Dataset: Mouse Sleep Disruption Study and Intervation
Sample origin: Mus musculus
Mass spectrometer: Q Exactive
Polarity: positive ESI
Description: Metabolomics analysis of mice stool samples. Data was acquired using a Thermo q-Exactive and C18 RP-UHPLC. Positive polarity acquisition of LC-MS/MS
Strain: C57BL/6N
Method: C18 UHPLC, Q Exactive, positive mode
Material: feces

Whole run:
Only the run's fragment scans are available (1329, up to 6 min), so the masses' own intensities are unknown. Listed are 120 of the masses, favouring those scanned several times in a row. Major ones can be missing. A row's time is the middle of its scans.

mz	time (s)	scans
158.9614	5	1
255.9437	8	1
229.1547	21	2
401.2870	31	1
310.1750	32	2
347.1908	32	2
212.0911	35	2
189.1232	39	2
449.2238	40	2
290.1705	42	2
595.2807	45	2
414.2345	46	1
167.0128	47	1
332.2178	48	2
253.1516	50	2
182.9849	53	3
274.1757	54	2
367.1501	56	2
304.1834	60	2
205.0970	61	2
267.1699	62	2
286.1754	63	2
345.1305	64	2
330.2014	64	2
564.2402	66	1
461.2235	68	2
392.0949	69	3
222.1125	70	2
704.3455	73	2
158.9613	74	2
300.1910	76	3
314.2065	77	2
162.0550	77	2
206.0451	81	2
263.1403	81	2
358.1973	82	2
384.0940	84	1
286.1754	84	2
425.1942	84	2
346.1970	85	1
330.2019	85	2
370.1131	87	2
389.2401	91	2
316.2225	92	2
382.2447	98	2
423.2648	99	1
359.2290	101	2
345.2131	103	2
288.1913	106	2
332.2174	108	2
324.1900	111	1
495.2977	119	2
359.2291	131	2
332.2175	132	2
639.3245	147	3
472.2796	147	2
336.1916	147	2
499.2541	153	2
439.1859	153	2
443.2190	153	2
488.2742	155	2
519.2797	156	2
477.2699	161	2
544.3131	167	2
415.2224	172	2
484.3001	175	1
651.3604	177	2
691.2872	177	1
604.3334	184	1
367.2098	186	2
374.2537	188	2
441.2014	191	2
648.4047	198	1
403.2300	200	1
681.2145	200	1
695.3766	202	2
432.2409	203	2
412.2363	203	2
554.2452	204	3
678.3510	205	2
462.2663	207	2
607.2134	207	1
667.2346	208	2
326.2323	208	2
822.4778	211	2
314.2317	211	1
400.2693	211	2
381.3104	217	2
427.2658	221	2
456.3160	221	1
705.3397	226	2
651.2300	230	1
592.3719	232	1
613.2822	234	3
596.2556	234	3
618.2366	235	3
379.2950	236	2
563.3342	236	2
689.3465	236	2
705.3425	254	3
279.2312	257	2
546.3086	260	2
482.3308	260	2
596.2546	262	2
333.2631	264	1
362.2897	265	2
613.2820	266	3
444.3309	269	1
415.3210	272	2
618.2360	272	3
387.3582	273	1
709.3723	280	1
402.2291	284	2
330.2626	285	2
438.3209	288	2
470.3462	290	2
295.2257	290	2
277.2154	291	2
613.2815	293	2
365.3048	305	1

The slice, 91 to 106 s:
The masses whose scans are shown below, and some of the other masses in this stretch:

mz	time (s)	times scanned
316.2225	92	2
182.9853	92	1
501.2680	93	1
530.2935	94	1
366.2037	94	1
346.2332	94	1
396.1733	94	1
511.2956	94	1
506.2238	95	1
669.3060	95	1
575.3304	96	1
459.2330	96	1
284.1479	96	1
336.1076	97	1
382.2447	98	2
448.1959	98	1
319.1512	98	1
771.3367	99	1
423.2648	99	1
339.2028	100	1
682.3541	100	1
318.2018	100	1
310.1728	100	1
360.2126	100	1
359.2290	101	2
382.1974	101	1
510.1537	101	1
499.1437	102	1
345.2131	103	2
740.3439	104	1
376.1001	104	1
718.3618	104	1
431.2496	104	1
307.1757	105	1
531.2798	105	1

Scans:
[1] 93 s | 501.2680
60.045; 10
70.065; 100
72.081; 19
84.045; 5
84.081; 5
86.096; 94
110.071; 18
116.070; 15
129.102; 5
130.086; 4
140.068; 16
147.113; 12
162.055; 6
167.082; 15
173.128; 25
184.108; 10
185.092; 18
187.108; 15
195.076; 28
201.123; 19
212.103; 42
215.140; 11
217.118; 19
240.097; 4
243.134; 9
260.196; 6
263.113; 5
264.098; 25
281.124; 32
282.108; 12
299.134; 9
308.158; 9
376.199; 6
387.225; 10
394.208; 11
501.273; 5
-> Fragments with one fitting formula: 116.070 C5H10NO2+, 86.096 C5H12N+, 84.045 C4H6NO+, 72.081 C4H10N+, 70.065 C4H8N+, 60.045 C2H6NO+.

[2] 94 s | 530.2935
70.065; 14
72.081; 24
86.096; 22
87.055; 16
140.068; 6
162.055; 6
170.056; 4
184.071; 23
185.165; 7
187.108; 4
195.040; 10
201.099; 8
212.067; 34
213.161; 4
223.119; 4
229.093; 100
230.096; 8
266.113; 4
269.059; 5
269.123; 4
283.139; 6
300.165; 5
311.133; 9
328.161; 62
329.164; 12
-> Fragments with one fitting formula: 87.055 C3H7N2O+, 86.096 C5H12N+, 72.081 C4H10N+, 70.065 C4H8N+.

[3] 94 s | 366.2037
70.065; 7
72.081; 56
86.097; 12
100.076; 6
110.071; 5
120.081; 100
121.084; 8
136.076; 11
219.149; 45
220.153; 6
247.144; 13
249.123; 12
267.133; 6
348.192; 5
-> [M+H]+ of C18H27N3O5; a weak lead is Val-Phe-Thr, CC(C)C(N)C(=O)NC(Cc1ccccc1)C(=O)NC(C(=O)O)C(C)O or something close to it.
Annotated peaks:
70.065: C4H8N+
72.081: C4H10N+
86.097: C5H12N+
100.076: C5H10NO+
110.071: C5H8N3+
120.081: C8H10N+
136.076: C8H10NO+
219.149: C13H19N2O+
247.144: C14H19N2O2+
249.123: C13H17N2O3+
267.133: C13H19N2O4+
348.192: C18H26N3O4+

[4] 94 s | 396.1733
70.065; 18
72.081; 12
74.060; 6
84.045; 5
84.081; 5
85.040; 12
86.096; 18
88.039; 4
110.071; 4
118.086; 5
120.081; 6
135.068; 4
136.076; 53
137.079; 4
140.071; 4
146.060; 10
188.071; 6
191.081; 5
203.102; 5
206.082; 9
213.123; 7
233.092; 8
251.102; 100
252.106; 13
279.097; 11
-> [M+H]+ of C18H25N3O7; a weak lead is Asp-Tyr-Val, CC(C)C(NC(=O)C(Cc1ccc(O)cc1)NC(=O)C(N)CC(=O)O)C(=O)O or something close to it.
Annotated peaks:
70.065: C4H8N+
72.081: C4H10N+
74.060: C3H8NO+
84.045: C4H6NO+
84.081: C5H10N+
85.040: C3H5N2O+
86.096: C5H12N+
88.039: C3H6NO2+
110.071: C5H8N3+
118.086: C5H12NO2+
120.081: C8H10N+
136.076: C8H10NO+
140.071: C7H10NO2+
146.060: C9H8NO+
188.071: C11H10NO2+
191.081: C10H11N2O2+
203.102: C8H15N2O4+
206.082: C11H12NO3+
213.123: C10H17N2O3+
233.092: C12H13N2O3+
251.102: C12H15N2O4+
279.097: C13H15N2O5+
Possible structures for C18H25N3O7 [M+H]+ (probability):
Asp-Tyr-Val, CC(C)C(NC(=O)C(Cc1ccc(O)cc1)NC(=O)C(N)CC(=O)O)C(=O)O (0.39)
other (0.61)

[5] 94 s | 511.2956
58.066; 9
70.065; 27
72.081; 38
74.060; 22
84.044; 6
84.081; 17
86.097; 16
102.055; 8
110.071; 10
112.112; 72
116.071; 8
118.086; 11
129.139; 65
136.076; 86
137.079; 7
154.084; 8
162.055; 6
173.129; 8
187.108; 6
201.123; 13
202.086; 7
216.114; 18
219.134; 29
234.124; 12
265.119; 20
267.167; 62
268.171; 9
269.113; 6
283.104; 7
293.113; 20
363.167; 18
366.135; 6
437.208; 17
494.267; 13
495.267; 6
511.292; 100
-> Fragments with one fitting formula: 129.139 C7H17N2+, 118.086 C5H12NO2+, 116.071 C5H10NO2+, 112.112 C7H14N+, 102.055 C4H8NO2+, 86.097 C5H12N+, 84.081 C5H10N+, 84.044 C4H6NO+, 74.060 C3H8NO+, 72.081 C4H10N+, 70.065 C4H8N+, 58.066 C3H8N+. Formula candidates: C25H43N4O5S+, score 0.18.

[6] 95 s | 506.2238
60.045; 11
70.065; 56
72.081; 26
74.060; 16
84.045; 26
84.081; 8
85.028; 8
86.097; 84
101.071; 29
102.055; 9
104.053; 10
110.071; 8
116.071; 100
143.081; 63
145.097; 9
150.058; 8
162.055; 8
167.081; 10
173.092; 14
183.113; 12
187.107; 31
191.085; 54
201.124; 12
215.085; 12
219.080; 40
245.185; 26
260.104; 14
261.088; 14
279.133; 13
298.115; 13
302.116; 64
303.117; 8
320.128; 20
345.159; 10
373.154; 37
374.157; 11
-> Fragments with one fitting formula: 116.071 C5H10NO2+, 102.055 C4H8NO2+, 101.071 C4H9N2O+, 86.097 C5H12N+, 85.028 C4H5O2+, 84.081 C5H10N+, 84.045 C4H6NO+, 74.060 C3H8NO+, 72.081 C4H10N+, 70.065 C4H8N+, 60.045 C2H6NO+.

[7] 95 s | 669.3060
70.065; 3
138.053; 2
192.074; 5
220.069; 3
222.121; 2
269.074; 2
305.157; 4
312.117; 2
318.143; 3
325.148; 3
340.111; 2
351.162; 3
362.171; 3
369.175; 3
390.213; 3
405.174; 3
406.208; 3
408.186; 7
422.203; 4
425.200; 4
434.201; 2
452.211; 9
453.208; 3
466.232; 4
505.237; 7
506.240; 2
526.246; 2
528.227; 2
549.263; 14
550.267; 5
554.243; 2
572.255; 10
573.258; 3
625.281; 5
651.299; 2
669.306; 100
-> C27H46N6NaO12+; most likely C27H46N6O12 as [M+Na]+. No structure assigned. Another ion of the same compound would help confirm this.
Annotated peaks:
70.065: C4H8N+
138.053: C5H9NNaO2+
192.074: C7H11N3NaO2+
526.246: C21H37N5NaO9+
651.299: C27H44N6NaO11+
669.306: precursor

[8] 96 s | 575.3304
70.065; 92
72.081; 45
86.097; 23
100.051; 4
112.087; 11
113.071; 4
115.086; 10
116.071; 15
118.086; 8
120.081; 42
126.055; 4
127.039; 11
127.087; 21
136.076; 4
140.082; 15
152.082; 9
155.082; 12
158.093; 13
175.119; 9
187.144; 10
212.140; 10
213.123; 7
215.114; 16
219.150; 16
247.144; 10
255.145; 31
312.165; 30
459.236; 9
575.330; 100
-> C27H43N8O6+; most likely C27H42N8O6 as [M+H]+. No structure assigned. Likely class: Polypeptides.
Annotated peaks:
70.065: C4H8N+
72.081: C4H10N+
86.097: C5H12N+
100.051: C3H6N3O+
112.087: C5H10N3+
113.071: C5H9N2O+
115.086: C5H11N2O+
116.071: C5H10NO2+
118.086: C5H12NO2+
120.081: C8H10N+
126.055: C6H8NO2+
127.039: C6H7O3+
127.087: C6H11N2O+
136.076: C8H10NO+
140.082: C6H10N3O+
152.082: C7H10N3O+
155.082: C7H11N2O2+
158.093: C6H12N3O2+
175.119: C6H15N4O2+
187.144: C9H19N2O2+
212.140: C10H18N3O2+
213.123: C10H17N2O3+
215.114: C8H15N4O3+
219.150: C13H19N2O+
247.144: C14H19N2O2+
255.145: C11H19N4O3+
459.236: C22H31N6O5+
575.330: precursor

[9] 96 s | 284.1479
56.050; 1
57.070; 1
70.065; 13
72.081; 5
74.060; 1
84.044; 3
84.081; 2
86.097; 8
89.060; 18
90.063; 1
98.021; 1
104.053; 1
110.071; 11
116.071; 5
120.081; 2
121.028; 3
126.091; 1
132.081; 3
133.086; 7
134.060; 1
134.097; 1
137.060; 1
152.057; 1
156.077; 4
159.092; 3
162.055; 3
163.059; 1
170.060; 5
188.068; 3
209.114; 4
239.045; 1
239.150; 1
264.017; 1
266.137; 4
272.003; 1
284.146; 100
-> Neutral losses: H2O to 266.137. Fragments with one fitting formula: 159.092 C10H11N2+, 134.097 C9H12N+, 132.081 C9H10N+, 120.081 C8H10N+, 116.071 C5H10NO2+, 89.060 C4H9O2+, 86.097 C5H12N+, 84.081 C5H10N+, 84.044 C4H6NO+, 74.060 C3H8NO+, 72.081 C4H10N+, 70.065 C4H8N+, 57.070 C4H9+, 56.050 C3H6N+.

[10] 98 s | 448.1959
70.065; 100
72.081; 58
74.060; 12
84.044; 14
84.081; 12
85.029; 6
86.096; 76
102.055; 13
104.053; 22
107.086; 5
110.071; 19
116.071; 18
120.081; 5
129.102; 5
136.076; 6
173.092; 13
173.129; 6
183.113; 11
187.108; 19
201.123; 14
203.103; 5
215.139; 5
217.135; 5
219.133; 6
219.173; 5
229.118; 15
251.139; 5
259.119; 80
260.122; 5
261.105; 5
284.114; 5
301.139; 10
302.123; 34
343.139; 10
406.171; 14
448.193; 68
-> Tentative composition C19H26N7O6+.
Annotated peaks:
70.065: C4H8N+
72.081: C4H10N+
74.060: C3H8NO+
84.044: C4H6NO+
84.081: C5H10N+
85.029: C4H5O2+
86.096: C5H12N+
102.055: C4H8NO2+
107.086: C8H11+
110.071: C5H8N3+
116.071: C5H10NO2+
120.081: C8H10N+
129.102: C6H13N2O+
136.076: C8H10NO+
173.092: C7H13N2O3+
173.129: C8H17N2O2+
183.113: C9H15N2O2+
187.108: C8H15N2O3+
201.123: C9H17N2O3+
215.139: C10H19N2O3+
219.133: C9H19N2O4+
229.118: C10H17N2O4+
251.139: C13H19N2O3+
302.123: C14H16N5O3+
343.139: C17H19N4O4+
406.171: C18H24N5O6+
448.193: precursor

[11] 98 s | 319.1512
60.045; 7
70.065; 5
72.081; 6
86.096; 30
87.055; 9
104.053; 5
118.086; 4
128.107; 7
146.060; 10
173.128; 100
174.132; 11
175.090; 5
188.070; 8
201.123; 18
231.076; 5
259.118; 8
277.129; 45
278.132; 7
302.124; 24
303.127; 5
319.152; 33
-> Tentative composition C14H19N6O3+. This scan alone may not settle the call.

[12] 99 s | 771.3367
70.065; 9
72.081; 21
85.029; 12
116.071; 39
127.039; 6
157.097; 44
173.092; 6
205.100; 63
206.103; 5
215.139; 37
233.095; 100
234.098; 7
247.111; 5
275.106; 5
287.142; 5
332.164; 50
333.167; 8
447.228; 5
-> Fragments with one fitting formula: 116.071 C5H10NO2+, 85.029 C4H5O2+, 72.081 C4H10N+, 70.065 C4H8N+.

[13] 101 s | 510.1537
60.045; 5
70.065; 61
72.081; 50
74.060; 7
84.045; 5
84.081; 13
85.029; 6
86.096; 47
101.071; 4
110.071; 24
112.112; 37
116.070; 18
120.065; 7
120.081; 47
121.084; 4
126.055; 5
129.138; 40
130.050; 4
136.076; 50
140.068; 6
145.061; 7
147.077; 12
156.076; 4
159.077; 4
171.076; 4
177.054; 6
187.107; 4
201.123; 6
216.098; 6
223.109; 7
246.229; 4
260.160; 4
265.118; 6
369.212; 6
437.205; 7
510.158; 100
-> Fragments with one fitting formula: 171.076 C7H11N2O3+, 145.061 C5H9N2O3+, 130.050 C5H8NO3+, 129.138 C7H17N2+, 126.055 C6H8NO2+, 120.081 C8H10N+, 120.065 C4H10NO3+, 116.070 C5H10NO2+, 112.112 C7H14N+, 101.071 C4H9N2O+, 86.096 C5H12N+, 85.029 C4H5O2+, 84.081 C5H10N+, 84.045 C4H6NO+, 74.060 C3H8NO+, 72.081 C4H10N+, 70.065 C4H8N+, 60.045 C2H6NO+.

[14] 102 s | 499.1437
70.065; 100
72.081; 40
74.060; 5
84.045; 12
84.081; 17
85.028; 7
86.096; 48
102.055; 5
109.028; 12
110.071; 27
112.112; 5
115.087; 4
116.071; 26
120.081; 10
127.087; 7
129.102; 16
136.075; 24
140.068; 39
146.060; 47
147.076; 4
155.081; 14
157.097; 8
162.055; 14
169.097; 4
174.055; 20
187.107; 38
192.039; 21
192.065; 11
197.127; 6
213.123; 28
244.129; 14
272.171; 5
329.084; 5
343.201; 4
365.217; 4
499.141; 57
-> Fragments with one fitting formula: 120.081 C8H10N+, 116.071 C5H10NO2+, 86.096 C5H12N+, 85.028 C4H5O2+, 84.081 C5H10N+, 84.045 C4H6NO+, 74.060 C3H8NO+, 72.081 C4H10N+, 70.065 C4H8N+.

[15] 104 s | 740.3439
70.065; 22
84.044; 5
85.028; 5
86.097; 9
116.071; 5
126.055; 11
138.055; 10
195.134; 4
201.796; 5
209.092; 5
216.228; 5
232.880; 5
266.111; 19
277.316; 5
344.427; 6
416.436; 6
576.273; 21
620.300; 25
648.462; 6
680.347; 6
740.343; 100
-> Fragments with one fitting formula: 116.071 C5H10NO2+, 86.097 C5H12N+, 85.028 C4H5O2+, 84.044 C4H6NO+, 70.065 C4H8N+.

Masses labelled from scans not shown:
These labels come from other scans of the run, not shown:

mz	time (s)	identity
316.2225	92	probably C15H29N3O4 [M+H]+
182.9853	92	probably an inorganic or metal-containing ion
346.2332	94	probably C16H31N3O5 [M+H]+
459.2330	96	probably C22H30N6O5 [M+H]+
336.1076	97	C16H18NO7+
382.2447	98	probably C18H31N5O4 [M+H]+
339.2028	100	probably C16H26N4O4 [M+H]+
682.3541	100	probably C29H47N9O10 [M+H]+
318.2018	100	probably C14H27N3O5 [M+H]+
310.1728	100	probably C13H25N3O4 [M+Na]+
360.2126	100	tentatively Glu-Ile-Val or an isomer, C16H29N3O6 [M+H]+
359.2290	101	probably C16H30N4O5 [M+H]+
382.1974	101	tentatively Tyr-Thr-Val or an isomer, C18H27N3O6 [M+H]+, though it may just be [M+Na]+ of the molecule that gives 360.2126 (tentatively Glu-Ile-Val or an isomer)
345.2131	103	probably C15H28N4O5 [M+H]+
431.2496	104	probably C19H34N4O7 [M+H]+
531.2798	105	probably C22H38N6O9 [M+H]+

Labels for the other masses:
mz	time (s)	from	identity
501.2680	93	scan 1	unlabelled
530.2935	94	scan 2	unlabelled
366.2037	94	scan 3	tentatively Val-Phe-Thr or an isomer, C18H27N3O5 [M+H]+
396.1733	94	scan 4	tentatively Asp-Tyr-Val or an isomer, C18H25N3O7 [M+H]+
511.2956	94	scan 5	unlabelled
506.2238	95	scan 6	unlabelled
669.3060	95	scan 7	probably C27H46N6O12 [M+Na]+
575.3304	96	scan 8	probably C27H42N8O6 [M+H]+
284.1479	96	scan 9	unlabelled
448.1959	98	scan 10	tentatively C19H26N7O6+
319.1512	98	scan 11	tentatively C14H19N6O3+
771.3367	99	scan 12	unlabelled
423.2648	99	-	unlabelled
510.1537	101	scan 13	unlabelled
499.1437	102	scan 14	unlabelled
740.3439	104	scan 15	unlabelled
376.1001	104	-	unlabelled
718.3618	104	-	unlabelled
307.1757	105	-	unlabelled